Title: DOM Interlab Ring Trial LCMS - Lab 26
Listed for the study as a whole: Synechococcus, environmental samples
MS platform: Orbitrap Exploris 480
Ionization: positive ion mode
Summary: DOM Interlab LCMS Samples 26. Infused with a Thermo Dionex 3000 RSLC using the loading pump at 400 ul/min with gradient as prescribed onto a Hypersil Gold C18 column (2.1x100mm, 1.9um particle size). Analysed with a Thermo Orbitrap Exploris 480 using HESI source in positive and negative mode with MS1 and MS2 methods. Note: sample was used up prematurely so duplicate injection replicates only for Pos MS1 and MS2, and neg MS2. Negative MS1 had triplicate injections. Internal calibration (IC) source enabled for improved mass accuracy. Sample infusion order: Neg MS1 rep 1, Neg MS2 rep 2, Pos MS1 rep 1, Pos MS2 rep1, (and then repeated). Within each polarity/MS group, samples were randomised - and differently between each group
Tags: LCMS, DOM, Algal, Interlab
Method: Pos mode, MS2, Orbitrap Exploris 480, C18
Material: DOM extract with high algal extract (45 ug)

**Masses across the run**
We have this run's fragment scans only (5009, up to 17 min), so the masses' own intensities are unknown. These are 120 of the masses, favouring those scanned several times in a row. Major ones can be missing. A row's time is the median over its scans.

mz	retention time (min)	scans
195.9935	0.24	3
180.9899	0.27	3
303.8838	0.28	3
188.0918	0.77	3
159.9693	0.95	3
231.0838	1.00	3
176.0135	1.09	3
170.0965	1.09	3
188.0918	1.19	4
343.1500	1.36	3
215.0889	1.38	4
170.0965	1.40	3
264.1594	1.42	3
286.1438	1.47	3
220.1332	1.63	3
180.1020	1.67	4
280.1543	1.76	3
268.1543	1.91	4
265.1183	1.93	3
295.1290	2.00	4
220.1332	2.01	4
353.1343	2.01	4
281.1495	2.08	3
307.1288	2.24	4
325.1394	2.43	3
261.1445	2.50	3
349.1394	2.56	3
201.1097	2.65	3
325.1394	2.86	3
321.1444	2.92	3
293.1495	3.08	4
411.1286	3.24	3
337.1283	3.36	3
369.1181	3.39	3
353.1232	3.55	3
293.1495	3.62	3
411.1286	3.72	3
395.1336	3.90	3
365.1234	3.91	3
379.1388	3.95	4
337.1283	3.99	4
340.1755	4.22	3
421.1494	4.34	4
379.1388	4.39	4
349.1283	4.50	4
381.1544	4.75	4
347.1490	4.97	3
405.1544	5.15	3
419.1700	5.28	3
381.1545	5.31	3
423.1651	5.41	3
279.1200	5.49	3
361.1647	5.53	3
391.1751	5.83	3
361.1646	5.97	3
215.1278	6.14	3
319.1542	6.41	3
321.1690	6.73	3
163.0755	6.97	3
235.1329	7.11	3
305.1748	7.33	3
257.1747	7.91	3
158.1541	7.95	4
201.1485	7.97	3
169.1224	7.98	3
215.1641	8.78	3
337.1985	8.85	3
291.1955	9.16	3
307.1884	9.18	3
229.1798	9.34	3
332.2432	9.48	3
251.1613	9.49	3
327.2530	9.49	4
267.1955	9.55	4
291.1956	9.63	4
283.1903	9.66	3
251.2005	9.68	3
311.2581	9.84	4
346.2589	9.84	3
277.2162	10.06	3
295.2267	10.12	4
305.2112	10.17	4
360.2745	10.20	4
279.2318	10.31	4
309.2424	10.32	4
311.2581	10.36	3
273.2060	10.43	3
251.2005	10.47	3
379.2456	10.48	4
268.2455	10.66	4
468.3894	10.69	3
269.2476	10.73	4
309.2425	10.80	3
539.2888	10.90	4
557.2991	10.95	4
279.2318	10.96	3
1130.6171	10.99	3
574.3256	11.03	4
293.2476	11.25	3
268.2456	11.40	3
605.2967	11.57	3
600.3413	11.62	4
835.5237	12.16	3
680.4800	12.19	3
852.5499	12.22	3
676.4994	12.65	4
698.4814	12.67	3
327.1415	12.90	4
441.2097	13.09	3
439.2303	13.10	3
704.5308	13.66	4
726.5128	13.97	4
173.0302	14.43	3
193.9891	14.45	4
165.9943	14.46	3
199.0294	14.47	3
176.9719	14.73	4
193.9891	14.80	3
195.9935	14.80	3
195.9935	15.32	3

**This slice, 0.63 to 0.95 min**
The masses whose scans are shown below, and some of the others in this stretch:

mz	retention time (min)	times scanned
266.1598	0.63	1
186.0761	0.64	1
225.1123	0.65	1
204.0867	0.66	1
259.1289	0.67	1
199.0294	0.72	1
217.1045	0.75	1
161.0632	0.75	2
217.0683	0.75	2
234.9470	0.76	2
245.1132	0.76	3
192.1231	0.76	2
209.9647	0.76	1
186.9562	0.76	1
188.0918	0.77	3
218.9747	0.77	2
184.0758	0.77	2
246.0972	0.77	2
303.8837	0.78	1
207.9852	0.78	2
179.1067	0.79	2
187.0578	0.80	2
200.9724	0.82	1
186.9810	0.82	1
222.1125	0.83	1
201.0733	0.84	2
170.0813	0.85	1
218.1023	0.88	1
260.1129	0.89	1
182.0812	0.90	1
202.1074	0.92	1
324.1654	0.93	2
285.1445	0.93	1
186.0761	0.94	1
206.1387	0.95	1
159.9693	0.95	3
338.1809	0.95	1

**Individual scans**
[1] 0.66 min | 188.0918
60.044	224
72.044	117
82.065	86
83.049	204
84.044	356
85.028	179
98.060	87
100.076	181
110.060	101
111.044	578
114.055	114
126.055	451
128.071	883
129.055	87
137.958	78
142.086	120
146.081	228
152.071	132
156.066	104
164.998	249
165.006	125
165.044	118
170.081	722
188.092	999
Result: The ion is C8H14NO4+. Class: Organooxygen compounds.
Fragment ions: 60.044 C2H6NO+ | 72.044 C3H6NO+ | 82.065 C5H8N+ | 83.049 C5H7O+ | 84.044 C4H6NO+ | 85.028 C4H5O2+ | 98.060 C5H8NO+ (C3H6O3 lost) | 100.076 C5H10NO+ (C3H4O3 lost) | 110.060 C6H8NO+ (C2H6O3 lost) | 111.044 C6H7O2+ (C2H7NO2 lost) | 114.055 C5H8NO2+ (C3H6O2 lost) | 126.055 C6H8NO2+ (C2H6O2 lost) | 128.071 C6H10NO2+ (C2H4O2 lost) | 129.055 C6H9O3+ (C2H5NO lost) | 142.086 C7H12NO2+ (CH2O2 lost) | 146.081 C6H12NO3+ (C2H2O lost) | 152.071 C8H10NO2+ (2 H2O lost) | 156.066 C7H10NO3+ (CH4O lost) | 170.081 C8H12NO3+ (H2O lost) | 188.092 precursor

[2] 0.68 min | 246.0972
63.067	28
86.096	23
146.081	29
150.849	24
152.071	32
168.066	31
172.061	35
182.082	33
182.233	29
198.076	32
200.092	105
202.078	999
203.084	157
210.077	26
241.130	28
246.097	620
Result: Ion formula probably C10H16NO6+. Much of the strong signal is not assigned to this ion.

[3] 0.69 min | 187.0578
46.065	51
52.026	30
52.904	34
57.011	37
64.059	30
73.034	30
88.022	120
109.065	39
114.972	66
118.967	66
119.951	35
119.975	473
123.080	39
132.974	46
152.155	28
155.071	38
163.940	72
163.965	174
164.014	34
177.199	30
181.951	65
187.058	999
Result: Ion formula probably C6H12NaO5+. This scan alone may not settle the call.

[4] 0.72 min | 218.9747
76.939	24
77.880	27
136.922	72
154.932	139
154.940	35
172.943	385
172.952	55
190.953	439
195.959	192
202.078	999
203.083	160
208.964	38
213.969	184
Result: Likely inorganic or metal-containing ion.

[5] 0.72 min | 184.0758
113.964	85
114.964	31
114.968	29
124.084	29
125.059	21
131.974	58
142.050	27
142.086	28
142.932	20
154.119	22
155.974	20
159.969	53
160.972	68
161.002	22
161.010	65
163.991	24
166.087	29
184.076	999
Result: Likely inorganic or metal-containing ion. This scan alone may not settle the call.

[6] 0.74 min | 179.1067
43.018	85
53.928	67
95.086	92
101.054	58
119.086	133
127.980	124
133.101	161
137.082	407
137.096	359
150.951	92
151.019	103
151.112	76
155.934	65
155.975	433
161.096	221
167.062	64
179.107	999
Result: The ion is C11H15O2+.

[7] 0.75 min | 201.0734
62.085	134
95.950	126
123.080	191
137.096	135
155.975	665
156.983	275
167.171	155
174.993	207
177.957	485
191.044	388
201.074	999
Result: Unknown.

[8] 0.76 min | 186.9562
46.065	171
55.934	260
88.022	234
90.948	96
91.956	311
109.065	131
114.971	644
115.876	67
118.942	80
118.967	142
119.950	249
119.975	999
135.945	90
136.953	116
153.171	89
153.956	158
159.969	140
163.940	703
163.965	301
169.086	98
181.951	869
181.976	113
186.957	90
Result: Likely inorganic or metal-containing ion.

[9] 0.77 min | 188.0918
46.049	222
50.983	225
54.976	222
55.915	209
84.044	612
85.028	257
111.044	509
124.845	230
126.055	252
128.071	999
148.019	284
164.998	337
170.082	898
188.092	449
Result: The ion is C8H14NO4+.
Structure candidates for C8H15NO5 [M+H-H2O]+, most likely first: 0.25 2-(Acetylamino)-2,6-Dideoxy-Alpha-Galactopyranose, CC(=O)NC1C(O)OC(C)C(O)C1O | 0.75 other
Fragment ions: 84.044 C4H6NO+ | 85.028 C4H5O2+ | 111.044 C6H7O2+ (C2H7NO2 lost) | 126.055 C6H8NO2+ (C2H6O2 lost) | 128.071 C6H10NO2+ (C2H4O2 lost) | 170.082 C8H12NO3+ (H2O lost) | 188.092 precursor

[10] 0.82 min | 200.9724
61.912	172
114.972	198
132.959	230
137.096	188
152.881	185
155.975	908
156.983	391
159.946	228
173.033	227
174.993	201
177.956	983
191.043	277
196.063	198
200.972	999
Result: Likely inorganic or metal-containing ion.

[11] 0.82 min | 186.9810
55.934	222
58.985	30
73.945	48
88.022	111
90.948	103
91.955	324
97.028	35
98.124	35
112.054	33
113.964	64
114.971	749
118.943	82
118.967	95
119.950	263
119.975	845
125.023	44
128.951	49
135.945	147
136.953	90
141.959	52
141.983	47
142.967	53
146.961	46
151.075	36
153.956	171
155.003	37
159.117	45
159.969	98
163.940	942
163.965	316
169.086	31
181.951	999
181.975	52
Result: Likely inorganic or metal-containing ion.

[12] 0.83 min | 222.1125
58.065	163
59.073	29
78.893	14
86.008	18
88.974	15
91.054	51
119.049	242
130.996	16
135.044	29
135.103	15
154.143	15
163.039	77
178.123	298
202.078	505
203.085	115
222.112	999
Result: Ion formula probably C12H16NO3+. Another ion of the same compound would help confirm this.
Fragment ions: 58.065 C3H8N+ | 91.054 C7H7+ | 119.049 C8H7O+ | 135.044 C8H7O2+ (C4H9NO lost) | 163.039 C9H7O3+ (C3H9N lost) | 178.123 C11H16NO+ (CO2 lost) | 222.112 precursor

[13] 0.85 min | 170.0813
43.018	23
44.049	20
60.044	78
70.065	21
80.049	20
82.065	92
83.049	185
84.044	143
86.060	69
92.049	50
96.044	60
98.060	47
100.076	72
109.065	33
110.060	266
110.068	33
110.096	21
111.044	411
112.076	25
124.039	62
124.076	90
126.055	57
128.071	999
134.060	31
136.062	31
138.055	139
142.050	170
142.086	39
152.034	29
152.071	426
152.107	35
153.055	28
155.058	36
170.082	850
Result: The ion is C8H12NO3+.
Fragment ions: 60.044 C2H6NO+ | 82.065 C5H8N+ (C3H4O3 lost) | 83.049 C5H7O+ (C3H5NO2 lost) | 84.044 C4H6NO+ (C4H6O2 lost) | 86.060 C4H8NO+ (C4H4O2 lost) | 92.049 C6H6N+ (C2H6O3 lost) | 96.044 C5H6NO+ (C3H6O2 lost) | 98.060 C5H8NO+ (C3H4O2 lost) | 100.076 C5H10NO+ (C3H2O2 lost) | 110.060 C6H8NO+ (C2H4O2 lost) | 111.044 C6H7O2+ (C2H5NO lost) | 124.039 C6H6NO2+ (C2H6O lost) | 124.076 C7H10NO+ (CH2O2 lost) | 126.055 C6H8NO2+ (C2H4O lost) | 128.071 C6H10NO2+ (C2H2O lost) | 138.055 C7H8NO2+ (CH4O lost) | 142.050 C6H8NO3+ (C2H4 lost) | 152.071 C8H10NO2+ (H2O lost) | 170.082 precursor

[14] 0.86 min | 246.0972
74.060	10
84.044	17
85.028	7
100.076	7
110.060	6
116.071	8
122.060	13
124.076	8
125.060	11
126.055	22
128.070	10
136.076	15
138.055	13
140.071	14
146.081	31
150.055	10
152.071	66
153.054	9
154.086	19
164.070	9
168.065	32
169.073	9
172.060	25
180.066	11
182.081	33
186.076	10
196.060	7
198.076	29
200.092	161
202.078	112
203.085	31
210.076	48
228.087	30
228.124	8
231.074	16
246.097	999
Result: Tentatively Mycosporine glycine, COC1=C(NCC(=O)O)CC(O)(CO)CC1=O (C10H15NO6, [M+H]+). Class: Carboxylic acids and derivatives.
Structure candidates for C10H15NO6 [M+H]+, most likely first: 0.51 Mycosporine glycine, COC1=C(NCC(=O)O)CC(O)(CO)CC1=O | 0.49 other
Fragment ions: 74.060 C3H8NO+ | 84.044 C4H6NO+ | 85.028 C4H5O2+ | 100.076 C5H10NO+ | 110.060 C6H8NO+ | 116.071 C5H10NO2+ | 122.060 C7H8NO+ | 124.076 C7H10NO+ | 125.060 C7H9O2+ | 126.055 C6H8NO2+ | 128.070 C6H10NO2+ | 136.076 C8H10NO+ | 138.055 C7H8NO2+ | 140.071 C7H10NO2+ | 146.081 C6H12NO3+ | 150.055 C8H8NO2+ | 152.071 C8H10NO2+ (C2H6O4 lost) | 153.054 C8H9O3+ (C2H7NO3 lost) | 154.086 C8H12NO2+ (C2H4O4 lost) | 164.070 C9H10NO2+ | 168.065 C8H10NO3+ (C2H6O3 lost) | 172.060 C7H10NO4+ (C3H6O2 lost) | 180.066 C9H10NO3+ | 182.081 C9H12NO3+ (CH2O2 + H2O lost) | 186.076 C8H12NO4+ (C2H4O2 lost) | 196.060 C9H10NO4+ | 198.076 C9H12NO4+ (CH4O2 lost) | 200.092 C9H14NO4+ (CH2O2 lost) | 210.076 C10H12NO4+ (2 H2O lost) | 228.087 C10H14NO5+ (H2O lost) | 231.074 C9H13NO6+• | 246.097 precursor

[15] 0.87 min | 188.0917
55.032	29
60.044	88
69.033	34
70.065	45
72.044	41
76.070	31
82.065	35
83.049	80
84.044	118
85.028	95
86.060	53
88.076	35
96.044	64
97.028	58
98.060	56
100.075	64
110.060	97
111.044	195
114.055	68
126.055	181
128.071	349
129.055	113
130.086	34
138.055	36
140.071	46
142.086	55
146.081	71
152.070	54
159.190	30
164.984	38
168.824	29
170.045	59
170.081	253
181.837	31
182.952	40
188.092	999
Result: The ion is C8H14NO4+. Class: Organooxygen compounds.
Fragment ions: 60.044 C2H6NO+ | 69.033 C4H5O+ | 70.065 C4H8N+ | 72.044 C3H6NO+ | 82.065 C5H8N+ | 83.049 C5H7O+ | 84.044 C4H6NO+ | 85.028 C4H5O2+ | 86.060 C4H8NO+ | 88.076 C4H10NO+ | 96.044 C5H6NO+ (C3H8O3 lost) | 97.028 C5H5O2+ (C3H9NO2 lost) | 98.060 C5H8NO+ (C3H6O3 lost) | 100.075 C5H10NO+ (C3H4O3 lost) | 110.060 C6H8NO+ (C2H6O3 lost) | 111.044 C6H7O2+ (C2H7NO2 lost) | 114.055 C5H8NO2+ (C3H6O2 lost) | 126.055 C6H8NO2+ (C2H6O2 lost) | 128.071 C6H10NO2+ (C2H4O2 lost) | 129.055 C6H9O3+ (C2H5NO lost) | 130.086 C6H12NO2+ (C2H2O2 lost) | 138.055 C7H8NO2+ | 140.071 C7H10NO2+ (CH4O2 lost) | 142.086 C7H12NO2+ (CH2O2 lost) | 146.081 C6H12NO3+ (C2H2O lost) | 152.070 C8H10NO2+ (2 H2O lost) | 170.081 C8H12NO3+ (H2O lost) | 188.092 precursor

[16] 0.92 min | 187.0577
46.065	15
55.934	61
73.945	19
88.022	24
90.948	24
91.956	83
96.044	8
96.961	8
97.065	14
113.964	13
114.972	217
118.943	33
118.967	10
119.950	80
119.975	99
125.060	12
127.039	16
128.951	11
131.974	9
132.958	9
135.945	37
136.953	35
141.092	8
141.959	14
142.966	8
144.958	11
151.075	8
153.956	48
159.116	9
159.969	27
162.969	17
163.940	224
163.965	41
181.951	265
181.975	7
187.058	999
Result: Ion formula probably C6H12NaO5+. The call may need more than this one scan.

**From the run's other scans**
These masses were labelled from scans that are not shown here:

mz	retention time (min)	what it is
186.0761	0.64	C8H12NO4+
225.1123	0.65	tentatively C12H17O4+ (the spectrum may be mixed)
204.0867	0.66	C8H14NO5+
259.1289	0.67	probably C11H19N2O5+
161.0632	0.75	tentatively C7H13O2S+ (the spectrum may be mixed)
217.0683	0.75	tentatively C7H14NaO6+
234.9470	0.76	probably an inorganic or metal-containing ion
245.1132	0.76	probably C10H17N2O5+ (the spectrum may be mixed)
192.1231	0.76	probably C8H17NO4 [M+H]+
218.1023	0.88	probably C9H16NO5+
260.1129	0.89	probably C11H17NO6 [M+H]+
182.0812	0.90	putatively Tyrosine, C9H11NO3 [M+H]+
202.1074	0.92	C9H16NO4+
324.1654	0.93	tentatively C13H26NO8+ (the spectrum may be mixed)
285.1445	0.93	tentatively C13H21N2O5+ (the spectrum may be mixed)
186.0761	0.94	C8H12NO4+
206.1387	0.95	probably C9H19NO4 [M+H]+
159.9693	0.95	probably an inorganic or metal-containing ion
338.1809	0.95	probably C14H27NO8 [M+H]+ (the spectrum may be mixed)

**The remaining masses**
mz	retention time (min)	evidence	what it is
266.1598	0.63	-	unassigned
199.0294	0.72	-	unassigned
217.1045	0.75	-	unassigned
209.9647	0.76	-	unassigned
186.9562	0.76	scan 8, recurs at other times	probably an inorganic or metal-containing ion (perhaps background, or a peak's tail)
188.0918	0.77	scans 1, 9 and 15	C8H14NO4+
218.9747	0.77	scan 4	probably an inorganic or metal-containing ion
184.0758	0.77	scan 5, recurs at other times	probably an inorganic or metal-containing ion (perhaps background, or a peak's tail)
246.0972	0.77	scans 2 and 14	tentatively Mycosporine glycine, C10H15NO6 [M+H]+
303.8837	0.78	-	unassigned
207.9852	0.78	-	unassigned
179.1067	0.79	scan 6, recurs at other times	probably C11H15O2+ (perhaps background, or a peak's tail)
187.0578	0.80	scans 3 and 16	tentatively C6H12NaO5+
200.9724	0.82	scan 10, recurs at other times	probably an inorganic or metal-containing ion (perhaps background, or a peak's tail)
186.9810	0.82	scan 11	probably an inorganic or metal-containing ion
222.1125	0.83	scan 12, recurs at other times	tentatively C12H16NO3+ (perhaps background, or a peak's tail)
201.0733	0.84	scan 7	unassigned
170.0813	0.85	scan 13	C8H12NO3+